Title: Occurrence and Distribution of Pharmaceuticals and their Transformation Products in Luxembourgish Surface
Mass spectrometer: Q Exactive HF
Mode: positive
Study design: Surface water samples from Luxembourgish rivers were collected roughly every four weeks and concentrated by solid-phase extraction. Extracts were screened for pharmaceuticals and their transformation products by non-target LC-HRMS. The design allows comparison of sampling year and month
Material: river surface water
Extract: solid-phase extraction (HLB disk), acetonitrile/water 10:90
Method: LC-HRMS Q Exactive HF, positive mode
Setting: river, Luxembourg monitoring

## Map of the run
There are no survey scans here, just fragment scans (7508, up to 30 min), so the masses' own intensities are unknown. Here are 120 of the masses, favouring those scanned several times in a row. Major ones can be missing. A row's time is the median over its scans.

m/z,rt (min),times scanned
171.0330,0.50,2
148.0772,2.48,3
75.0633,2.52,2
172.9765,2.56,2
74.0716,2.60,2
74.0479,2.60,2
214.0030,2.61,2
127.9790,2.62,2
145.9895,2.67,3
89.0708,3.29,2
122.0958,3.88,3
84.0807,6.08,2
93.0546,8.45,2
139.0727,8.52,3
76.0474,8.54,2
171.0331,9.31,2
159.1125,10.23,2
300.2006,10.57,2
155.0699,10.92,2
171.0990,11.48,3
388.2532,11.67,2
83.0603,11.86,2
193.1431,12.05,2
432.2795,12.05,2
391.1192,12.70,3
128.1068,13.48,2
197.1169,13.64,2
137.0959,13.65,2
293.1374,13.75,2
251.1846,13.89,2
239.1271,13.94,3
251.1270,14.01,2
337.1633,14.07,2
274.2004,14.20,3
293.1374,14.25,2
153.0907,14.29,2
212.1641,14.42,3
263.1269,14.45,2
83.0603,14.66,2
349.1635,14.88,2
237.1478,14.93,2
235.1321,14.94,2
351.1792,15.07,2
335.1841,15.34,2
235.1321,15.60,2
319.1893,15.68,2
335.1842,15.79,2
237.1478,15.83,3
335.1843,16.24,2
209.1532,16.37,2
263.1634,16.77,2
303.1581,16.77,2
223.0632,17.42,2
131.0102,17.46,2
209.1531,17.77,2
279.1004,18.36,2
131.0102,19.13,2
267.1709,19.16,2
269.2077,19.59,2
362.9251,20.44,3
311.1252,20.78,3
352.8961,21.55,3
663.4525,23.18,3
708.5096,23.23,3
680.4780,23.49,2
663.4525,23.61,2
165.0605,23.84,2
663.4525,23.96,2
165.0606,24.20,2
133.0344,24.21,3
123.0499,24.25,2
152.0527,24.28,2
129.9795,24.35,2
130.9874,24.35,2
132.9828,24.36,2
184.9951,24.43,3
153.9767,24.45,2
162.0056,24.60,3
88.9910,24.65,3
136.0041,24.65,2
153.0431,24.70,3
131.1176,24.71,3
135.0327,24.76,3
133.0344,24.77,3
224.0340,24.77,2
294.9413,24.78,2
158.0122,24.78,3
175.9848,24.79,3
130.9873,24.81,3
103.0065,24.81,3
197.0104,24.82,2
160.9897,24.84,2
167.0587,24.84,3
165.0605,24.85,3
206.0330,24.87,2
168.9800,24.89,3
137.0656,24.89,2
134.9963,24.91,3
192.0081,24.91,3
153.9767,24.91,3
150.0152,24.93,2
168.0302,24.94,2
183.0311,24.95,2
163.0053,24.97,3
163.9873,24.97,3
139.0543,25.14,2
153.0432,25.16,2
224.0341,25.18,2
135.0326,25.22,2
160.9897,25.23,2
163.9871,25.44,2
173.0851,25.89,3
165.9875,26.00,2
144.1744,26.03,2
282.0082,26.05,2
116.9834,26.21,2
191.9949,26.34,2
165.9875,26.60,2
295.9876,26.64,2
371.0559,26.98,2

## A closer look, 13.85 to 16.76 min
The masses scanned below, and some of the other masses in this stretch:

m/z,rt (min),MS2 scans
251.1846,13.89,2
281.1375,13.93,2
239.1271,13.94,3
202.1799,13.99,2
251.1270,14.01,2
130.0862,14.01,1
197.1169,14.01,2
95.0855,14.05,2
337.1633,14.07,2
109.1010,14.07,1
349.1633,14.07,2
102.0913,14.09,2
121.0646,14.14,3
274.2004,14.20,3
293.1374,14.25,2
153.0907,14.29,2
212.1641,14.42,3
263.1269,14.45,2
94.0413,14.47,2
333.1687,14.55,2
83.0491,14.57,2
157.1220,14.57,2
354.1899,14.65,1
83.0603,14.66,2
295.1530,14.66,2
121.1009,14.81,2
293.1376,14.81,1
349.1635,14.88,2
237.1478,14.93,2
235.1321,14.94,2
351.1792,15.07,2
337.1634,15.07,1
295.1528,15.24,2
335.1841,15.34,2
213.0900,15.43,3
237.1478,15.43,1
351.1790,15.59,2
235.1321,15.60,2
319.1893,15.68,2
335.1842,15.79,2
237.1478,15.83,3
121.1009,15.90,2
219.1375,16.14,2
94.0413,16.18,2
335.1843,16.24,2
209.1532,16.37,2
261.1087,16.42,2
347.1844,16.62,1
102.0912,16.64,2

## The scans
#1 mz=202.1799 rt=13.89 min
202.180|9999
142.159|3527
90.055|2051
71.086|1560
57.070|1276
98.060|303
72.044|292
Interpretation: C11H24NO2+; most likely C11H23NO2 as [M+H]+. No structure assigned. Class: Carboxylic acids and derivatives.
Peak formulas, by exact mass: 202.180 = C11H24NO2+ (precursor); 142.159 = C9H20N+ (C2H4O2 lost); 98.060 = C5H8NO+; 90.055 = C3H8NO2+; 72.044 = C3H6NO+; 71.086 = C5H11+; 57.070 = C4H9+

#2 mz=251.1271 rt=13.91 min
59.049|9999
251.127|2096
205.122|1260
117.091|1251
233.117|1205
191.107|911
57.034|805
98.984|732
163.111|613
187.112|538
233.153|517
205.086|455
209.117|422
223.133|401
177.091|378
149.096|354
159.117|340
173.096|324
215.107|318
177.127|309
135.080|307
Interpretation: C14H19O4+; most likely C14H18O4 as [M+H]+. No structure assigned.
Peak formulas, by exact mass: 251.127 = C14H19O4+ (precursor); 233.117 = C14H17O3+ (H2O lost); 223.133 = C13H19O3+ (CO lost); 209.117 = C12H17O3+ (C2H2O lost); 205.122 = C13H17O2+ (CH2O2 lost); 205.086 = C12H13O3+ (C2H6O lost); 191.107 = C12H15O2+ (C2H4O2 lost); 187.112 = C13H15O+ (CH2O2 + H2O lost); 163.111 = C11H15O+ (C3H4O3 lost); 117.091 = C6H13O2+; 59.049 = C3H7O+; 57.034 = C3H5O+

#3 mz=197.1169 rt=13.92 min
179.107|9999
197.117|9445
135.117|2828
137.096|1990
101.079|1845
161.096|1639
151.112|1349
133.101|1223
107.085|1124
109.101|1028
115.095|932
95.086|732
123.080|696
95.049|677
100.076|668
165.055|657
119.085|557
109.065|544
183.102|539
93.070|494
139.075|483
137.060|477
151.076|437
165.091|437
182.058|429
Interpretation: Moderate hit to Loliolide, CC1(C)CC(O)CC2(C)OC(=O)C=C12; C11H16O3 as [M+H]+. The formula is firmer than the structure. Class: Benzofurans.
Peak formulas, by exact mass: 197.117 = C11H17O3+ (precursor); 179.107 = C11H15O2+ (H2O lost); 161.096 = C11H13O+ (2 H2O lost); 151.112 = C10H15O+ (CH2O2 lost); 151.076 = C9H11O2+ (C2H6O lost); 137.096 = C9H13O+ (C2H4O2 lost); 137.060 = C8H9O2+ (C3H8O lost); 135.117 = C10H15+ (CH2O3 lost); 133.101 = C10H13+ (CH2O2 + H2O lost); 123.080 = C8H11O+ (C3H6O2 lost); 119.085 = C9H11+ (C2H6O3 lost); 109.101 = C8H13+ (C3H4O3 lost); 109.065 = C7H9O+ (C4H8O2 lost); 107.085 = C8H11+ (C3H6O3 lost); 95.086 = C7H11+; 95.049 = C6H7O+; 93.070 = C7H9+

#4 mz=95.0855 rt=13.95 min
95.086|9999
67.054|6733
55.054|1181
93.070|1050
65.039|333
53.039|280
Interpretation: Ion formula C7H11+; adduct and structure open. May be an in-source fragment.
Peak formulas, by exact mass: 95.086 = C7H11+ (precursor); 67.054 = C5H7+ (C2H4 lost); 65.039 = C5H5+ (C2H6 lost); 55.054 = C4H7+ (C3H4 lost); 53.039 = C4H5+ (C3H6 lost)

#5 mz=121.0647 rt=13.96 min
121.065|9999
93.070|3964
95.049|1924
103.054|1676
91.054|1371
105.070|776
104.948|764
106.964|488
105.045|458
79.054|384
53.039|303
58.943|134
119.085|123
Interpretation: Ion formula C8H9O+; adduct and structure open.
Peak formulas, by exact mass: 121.065 = C8H9O+ (precursor); 103.054 = C8H7+ (H2O lost); 95.049 = C6H7O+ (C2H2 lost); 93.070 = C7H9+ (CO lost); 91.054 = C7H7+ (CH2O lost); 79.054 = C6H7+ (C2H2O lost); 53.039 = C4H5+ (C4H4O lost)

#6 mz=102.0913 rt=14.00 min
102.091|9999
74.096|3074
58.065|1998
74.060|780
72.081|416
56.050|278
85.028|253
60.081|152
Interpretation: Ion formula C5H12NO+; adduct and structure open.
Peak formulas, by exact mass: 102.091 = C5H12NO+ (precursor); 74.096 = C4H12N+ (CO lost); 74.060 = C3H8NO+ (C2H4 lost); 72.081 = C4H10N+ (CH2O lost); 60.081 = C3H10N+ (C2H2O lost); 58.065 = C3H8N+ (C2H4O lost); 56.050 = C3H6N+ (C2H6O lost)

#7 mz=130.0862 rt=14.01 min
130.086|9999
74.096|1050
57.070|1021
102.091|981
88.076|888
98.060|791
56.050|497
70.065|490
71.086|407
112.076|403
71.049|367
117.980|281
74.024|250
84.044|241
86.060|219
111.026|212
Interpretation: Ion formula C6H12NO2+; adduct and structure open.
Peak formulas, by exact mass: 130.086 = C6H12NO2+ (precursor); 112.076 = C6H10NO+ (H2O lost); 102.091 = C5H12NO+ (CO lost); 98.060 = C5H8NO+ (CH4O lost); 88.076 = C4H10NO+ (C2H2O lost); 86.060 = C4H8NO+ (C2H4O lost); 84.044 = C4H6NO+ (C2H6O lost); 74.096 = C4H12N+ (C2O2 lost); 74.024 = C2H4NO2+ (C4H8 lost); 71.086 = C5H11+ (CHNO2 lost); 71.049 = C4H7O+ (C2H5NO lost); 70.065 = C4H8N+ (C2H4O2 lost); 57.070 = C4H9+ (C2H3NO2 lost); 56.050 = C3H6N+ (C3H6O2 lost)

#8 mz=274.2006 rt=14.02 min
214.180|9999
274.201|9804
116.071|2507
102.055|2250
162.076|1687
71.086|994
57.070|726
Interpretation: Ion formula C14H28NO4+; adduct and structure open. Class: Carboxylic acids and derivatives.
Peak formulas, by exact mass: 274.201 = C14H28NO4+ (precursor); 214.180 = C12H24NO2+ (C2H4O2 lost); 162.076 = C6H12NO4+; 116.071 = C5H10NO2+; 102.055 = C4H8NO2+; 71.086 = C5H11+; 57.070 = C4H9+

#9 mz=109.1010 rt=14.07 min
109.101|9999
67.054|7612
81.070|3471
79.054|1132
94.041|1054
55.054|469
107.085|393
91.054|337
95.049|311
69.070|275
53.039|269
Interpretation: Ion formula C8H13+; adduct and structure open.
Peak formulas, by exact mass: 109.101 = C8H13+ (precursor); 81.070 = C6H9+ (C2H4 lost); 79.054 = C6H7+ (C2H6 lost); 67.054 = C5H7+ (C3H6 lost); 55.054 = C4H7+ (C4H6 lost)

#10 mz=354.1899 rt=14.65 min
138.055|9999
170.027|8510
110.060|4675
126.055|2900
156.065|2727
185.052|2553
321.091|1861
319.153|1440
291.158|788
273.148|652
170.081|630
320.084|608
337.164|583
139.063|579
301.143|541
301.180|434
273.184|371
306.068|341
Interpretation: Best ion formula, uncertain: C18H28NO6+. This spectrum alone may not be enough to confirm it.
Peak formulas, by exact mass: 337.164 = C18H25O6+ (NH3 lost); 319.153 = C18H23O5+ (H2O + NH3 lost); 301.143 = C18H21O4+ (2 H2O + NH3 lost); 291.158 = C17H23O4+ (CH5NO2 lost); 273.148 = C17H21O3+; 170.081 = C8H12NO3+; 156.065 = C7H10NO3+

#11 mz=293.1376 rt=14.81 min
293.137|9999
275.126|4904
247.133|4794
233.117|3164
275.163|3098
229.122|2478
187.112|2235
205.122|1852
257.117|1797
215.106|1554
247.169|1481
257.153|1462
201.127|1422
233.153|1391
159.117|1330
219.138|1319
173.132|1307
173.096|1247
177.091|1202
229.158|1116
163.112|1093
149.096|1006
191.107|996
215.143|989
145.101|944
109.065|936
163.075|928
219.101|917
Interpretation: Ion formula C16H21O5+; adduct and structure open.
Peak formulas, by exact mass: 293.137 = C16H21O5+ (precursor); 257.117 = C16H17O3+ (2 H2O lost); 247.133 = C15H19O3+ (CH2O2 lost); 233.117 = C14H17O3+ (C2H4O2 lost); 229.122 = C15H17O2+ (CH2O2 + H2O lost); 219.138 = C14H19O2+ (C2H2O3 lost); 219.101 = C13H15O3+ (C3H6O2 lost); 215.143 = C15H19O+ (CH2O4 lost); 215.106 = C14H15O2+ (C2H6O3 lost); 205.122 = C13H17O2+ (C3H4O3 lost); 201.127 = C14H17O+ (C2H4O4 lost); 191.107 = C12H15O2+; 187.112 = C13H15O+; 177.091 = C11H13O2+; 173.132 = C13H17+; 173.096 = C12H13O+; 163.112 = C11H15O+; 163.075 = C10H11O2+; 159.117 = C12H15+; 149.096 = C10H13O+; 145.101 = C11H13+; 109.065 = C7H9O+

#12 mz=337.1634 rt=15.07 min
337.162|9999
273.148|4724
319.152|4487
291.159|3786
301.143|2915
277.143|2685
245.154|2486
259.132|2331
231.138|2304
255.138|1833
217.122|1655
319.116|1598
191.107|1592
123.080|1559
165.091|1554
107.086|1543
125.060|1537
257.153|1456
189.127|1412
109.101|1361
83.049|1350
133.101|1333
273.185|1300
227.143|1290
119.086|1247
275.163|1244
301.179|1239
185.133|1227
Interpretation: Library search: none. No formula scored well. Losses from the precursor: H2O to 319.152, 2 H2O to 301.143, CH2O2 to 291.159, CH2O2 + H2O to 273.148. Low-mass fragments fit 165.091 C10H13O2+, 133.101 C10H13+, 125.060 C7H9O2+, 123.080 C8H11O+, 119.086 C9H11+, 109.101 C8H13+, 107.086 C8H11+, 83.049 C5H7O+.

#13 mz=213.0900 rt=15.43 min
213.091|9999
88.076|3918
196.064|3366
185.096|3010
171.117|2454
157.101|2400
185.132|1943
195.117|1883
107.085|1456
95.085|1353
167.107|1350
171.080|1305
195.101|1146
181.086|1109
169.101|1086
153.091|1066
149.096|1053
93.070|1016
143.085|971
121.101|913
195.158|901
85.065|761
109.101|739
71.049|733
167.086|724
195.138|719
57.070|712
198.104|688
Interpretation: Best ion formula, uncertain: C14H13O2+. A better scan would help confirm this.

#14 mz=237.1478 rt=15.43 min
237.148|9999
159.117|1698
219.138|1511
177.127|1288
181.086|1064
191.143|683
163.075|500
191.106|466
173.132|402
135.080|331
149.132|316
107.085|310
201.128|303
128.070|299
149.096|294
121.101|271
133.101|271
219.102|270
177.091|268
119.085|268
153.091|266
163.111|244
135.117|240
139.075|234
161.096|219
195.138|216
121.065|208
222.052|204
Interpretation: C14H21O3+; most likely C14H20O3 as [M+H]+. No structure assigned.
Peak formulas, by exact mass: 237.148 = C14H21O3+ (precursor); 219.138 = C14H19O2+ (H2O lost); 201.128 = C14H17O+ (2 H2O lost); 195.138 = C12H19O2+ (C2H2O lost); 191.143 = C13H19O+ (CH2O2 lost); 191.106 = C12H15O2+ (C2H6O lost); 181.086 = C10H13O3+ (C4H8 lost); 177.127 = C12H17O+ (C2H4O2 lost); 177.091 = C11H13O2+ (C3H8O lost); 173.132 = C13H17+ (CH2O2 + H2O lost); 163.111 = C11H15O+ (C3H6O2 lost); 163.075 = C10H11O2+ (C4H10O lost); 161.096 = C11H13O+ (C3H8O2 lost); 159.117 = C12H15+ (C2H6O3 lost); 153.091 = C9H13O2+ (C5H8O lost); 149.132 = C11H17+ (C3H4O3 lost); 149.096 = C10H13O+ (C4H8O2 lost); 139.075 = C8H11O2+ (C6H10O lost); 135.117 = C10H15+; 135.080 = C9H11O+; 133.101 = C10H13+; 121.101 = C9H13+; 121.065 = C8H9O+; 119.085 = C9H11+; 107.085 = C8H11+

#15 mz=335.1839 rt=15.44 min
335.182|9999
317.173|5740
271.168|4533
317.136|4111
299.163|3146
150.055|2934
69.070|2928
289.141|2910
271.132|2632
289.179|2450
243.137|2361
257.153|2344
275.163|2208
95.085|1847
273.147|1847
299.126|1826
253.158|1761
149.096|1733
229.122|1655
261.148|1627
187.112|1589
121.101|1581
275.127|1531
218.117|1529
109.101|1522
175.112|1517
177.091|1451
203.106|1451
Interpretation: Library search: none. No formula scored well. Losses from the precursor: H2O to 317.173, 2 H2O to 299.163, C2H6O to 289.141, CH2O2 + H2O to 271.168. Low-mass fragments fit 149.096 C10H13O+, 121.101 C9H13+, 109.101 C8H13+, 95.085 C7H11+, 69.070 C5H9+.

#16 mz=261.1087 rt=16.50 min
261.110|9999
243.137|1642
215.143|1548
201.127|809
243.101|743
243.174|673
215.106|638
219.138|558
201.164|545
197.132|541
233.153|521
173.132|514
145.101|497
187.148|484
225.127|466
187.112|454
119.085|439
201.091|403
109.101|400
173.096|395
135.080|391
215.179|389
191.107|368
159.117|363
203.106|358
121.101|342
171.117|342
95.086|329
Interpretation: Best ion formula, uncertain: C13H18NaO4+. This ion alone may not settle the call.

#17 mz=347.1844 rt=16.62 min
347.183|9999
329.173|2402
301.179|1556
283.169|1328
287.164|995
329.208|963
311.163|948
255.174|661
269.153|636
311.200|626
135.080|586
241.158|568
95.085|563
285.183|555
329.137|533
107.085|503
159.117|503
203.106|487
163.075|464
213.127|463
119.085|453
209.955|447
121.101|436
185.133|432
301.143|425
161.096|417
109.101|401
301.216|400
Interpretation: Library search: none. No formula scored well. Losses from the precursor: H2O to 329.173, CH2O2 to 301.179, C2H4O2 to 287.164, CH2O2 + H2O to 283.169. Low-mass fragments fit 159.117 C12H15+, 135.080 C9H11O+, 121.101 C9H13+, 119.085 C9H11+, 109.101 C8H13+, 107.085 C8H11+, 95.085 C7H11+.

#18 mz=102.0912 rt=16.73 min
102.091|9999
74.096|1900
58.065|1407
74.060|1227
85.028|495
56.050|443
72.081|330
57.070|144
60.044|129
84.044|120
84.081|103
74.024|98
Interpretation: Ion formula C5H12NO+; adduct and structure open.
Peak formulas, by exact mass: 102.091 = C5H12NO+ (precursor); 84.081 = C5H10N+ (H2O lost); 74.096 = C4H12N+ (CO lost); 74.060 = C3H8NO+ (C2H4 lost); 72.081 = C4H10N+ (CH2O lost); 60.044 = C2H6NO+ (C3H6 lost); 58.065 = C3H8N+ (C2H4O lost); 57.070 = C4H9+ (CH3NO lost); 56.050 = C3H6N+ (C2H6O lost)

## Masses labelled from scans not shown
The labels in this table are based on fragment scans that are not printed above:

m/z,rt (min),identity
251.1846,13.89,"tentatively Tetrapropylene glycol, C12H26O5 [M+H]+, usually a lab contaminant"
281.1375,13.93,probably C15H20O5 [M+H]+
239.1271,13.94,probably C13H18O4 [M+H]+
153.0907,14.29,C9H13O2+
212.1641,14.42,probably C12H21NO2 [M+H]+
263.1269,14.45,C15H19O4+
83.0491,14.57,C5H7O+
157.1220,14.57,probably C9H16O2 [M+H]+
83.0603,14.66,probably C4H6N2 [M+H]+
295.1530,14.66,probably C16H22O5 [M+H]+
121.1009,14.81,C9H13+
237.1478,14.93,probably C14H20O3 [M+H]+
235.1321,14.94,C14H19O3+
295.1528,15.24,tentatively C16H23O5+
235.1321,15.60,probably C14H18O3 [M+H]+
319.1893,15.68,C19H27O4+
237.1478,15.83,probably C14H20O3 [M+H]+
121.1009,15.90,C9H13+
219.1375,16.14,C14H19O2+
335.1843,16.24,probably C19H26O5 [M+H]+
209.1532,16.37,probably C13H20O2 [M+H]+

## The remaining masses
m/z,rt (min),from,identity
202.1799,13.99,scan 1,probably C11H23NO2 [M+H]+
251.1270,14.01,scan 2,probably C14H18O4 [M+H]+
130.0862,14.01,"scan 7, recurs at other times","C6H12NO2+ (perhaps background, or a peak's tail)"
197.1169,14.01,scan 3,"tentatively Loliolide or an isomer, C11H16O3 [M+H]+"
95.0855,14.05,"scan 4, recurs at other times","C7H11+ (perhaps background, or a peak's tail)"
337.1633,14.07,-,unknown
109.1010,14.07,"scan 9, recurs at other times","C8H13+ (perhaps background, or a peak's tail)"
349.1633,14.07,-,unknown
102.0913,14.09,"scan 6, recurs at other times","C5H12NO+ (perhaps background, or a peak's tail)"
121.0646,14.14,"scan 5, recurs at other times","C8H9O+ (perhaps background, or a peak's tail)"
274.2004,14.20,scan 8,C14H28NO4+
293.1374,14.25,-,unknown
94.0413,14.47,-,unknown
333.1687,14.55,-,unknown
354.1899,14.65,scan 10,tentatively C18H28NO6+
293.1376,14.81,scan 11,C16H21O5+
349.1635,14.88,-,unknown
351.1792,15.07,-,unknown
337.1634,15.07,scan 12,unknown
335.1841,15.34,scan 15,unknown
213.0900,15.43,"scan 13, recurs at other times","tentatively C14H13O2+ (perhaps background, or a peak's tail)"
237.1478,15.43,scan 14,probably C14H20O3 [M+H]+
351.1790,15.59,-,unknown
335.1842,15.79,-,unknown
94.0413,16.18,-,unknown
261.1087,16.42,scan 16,tentatively C13H18NaO4+
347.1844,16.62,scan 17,unknown
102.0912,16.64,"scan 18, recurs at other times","C5H12NO+ (perhaps background, or a peak's tail)"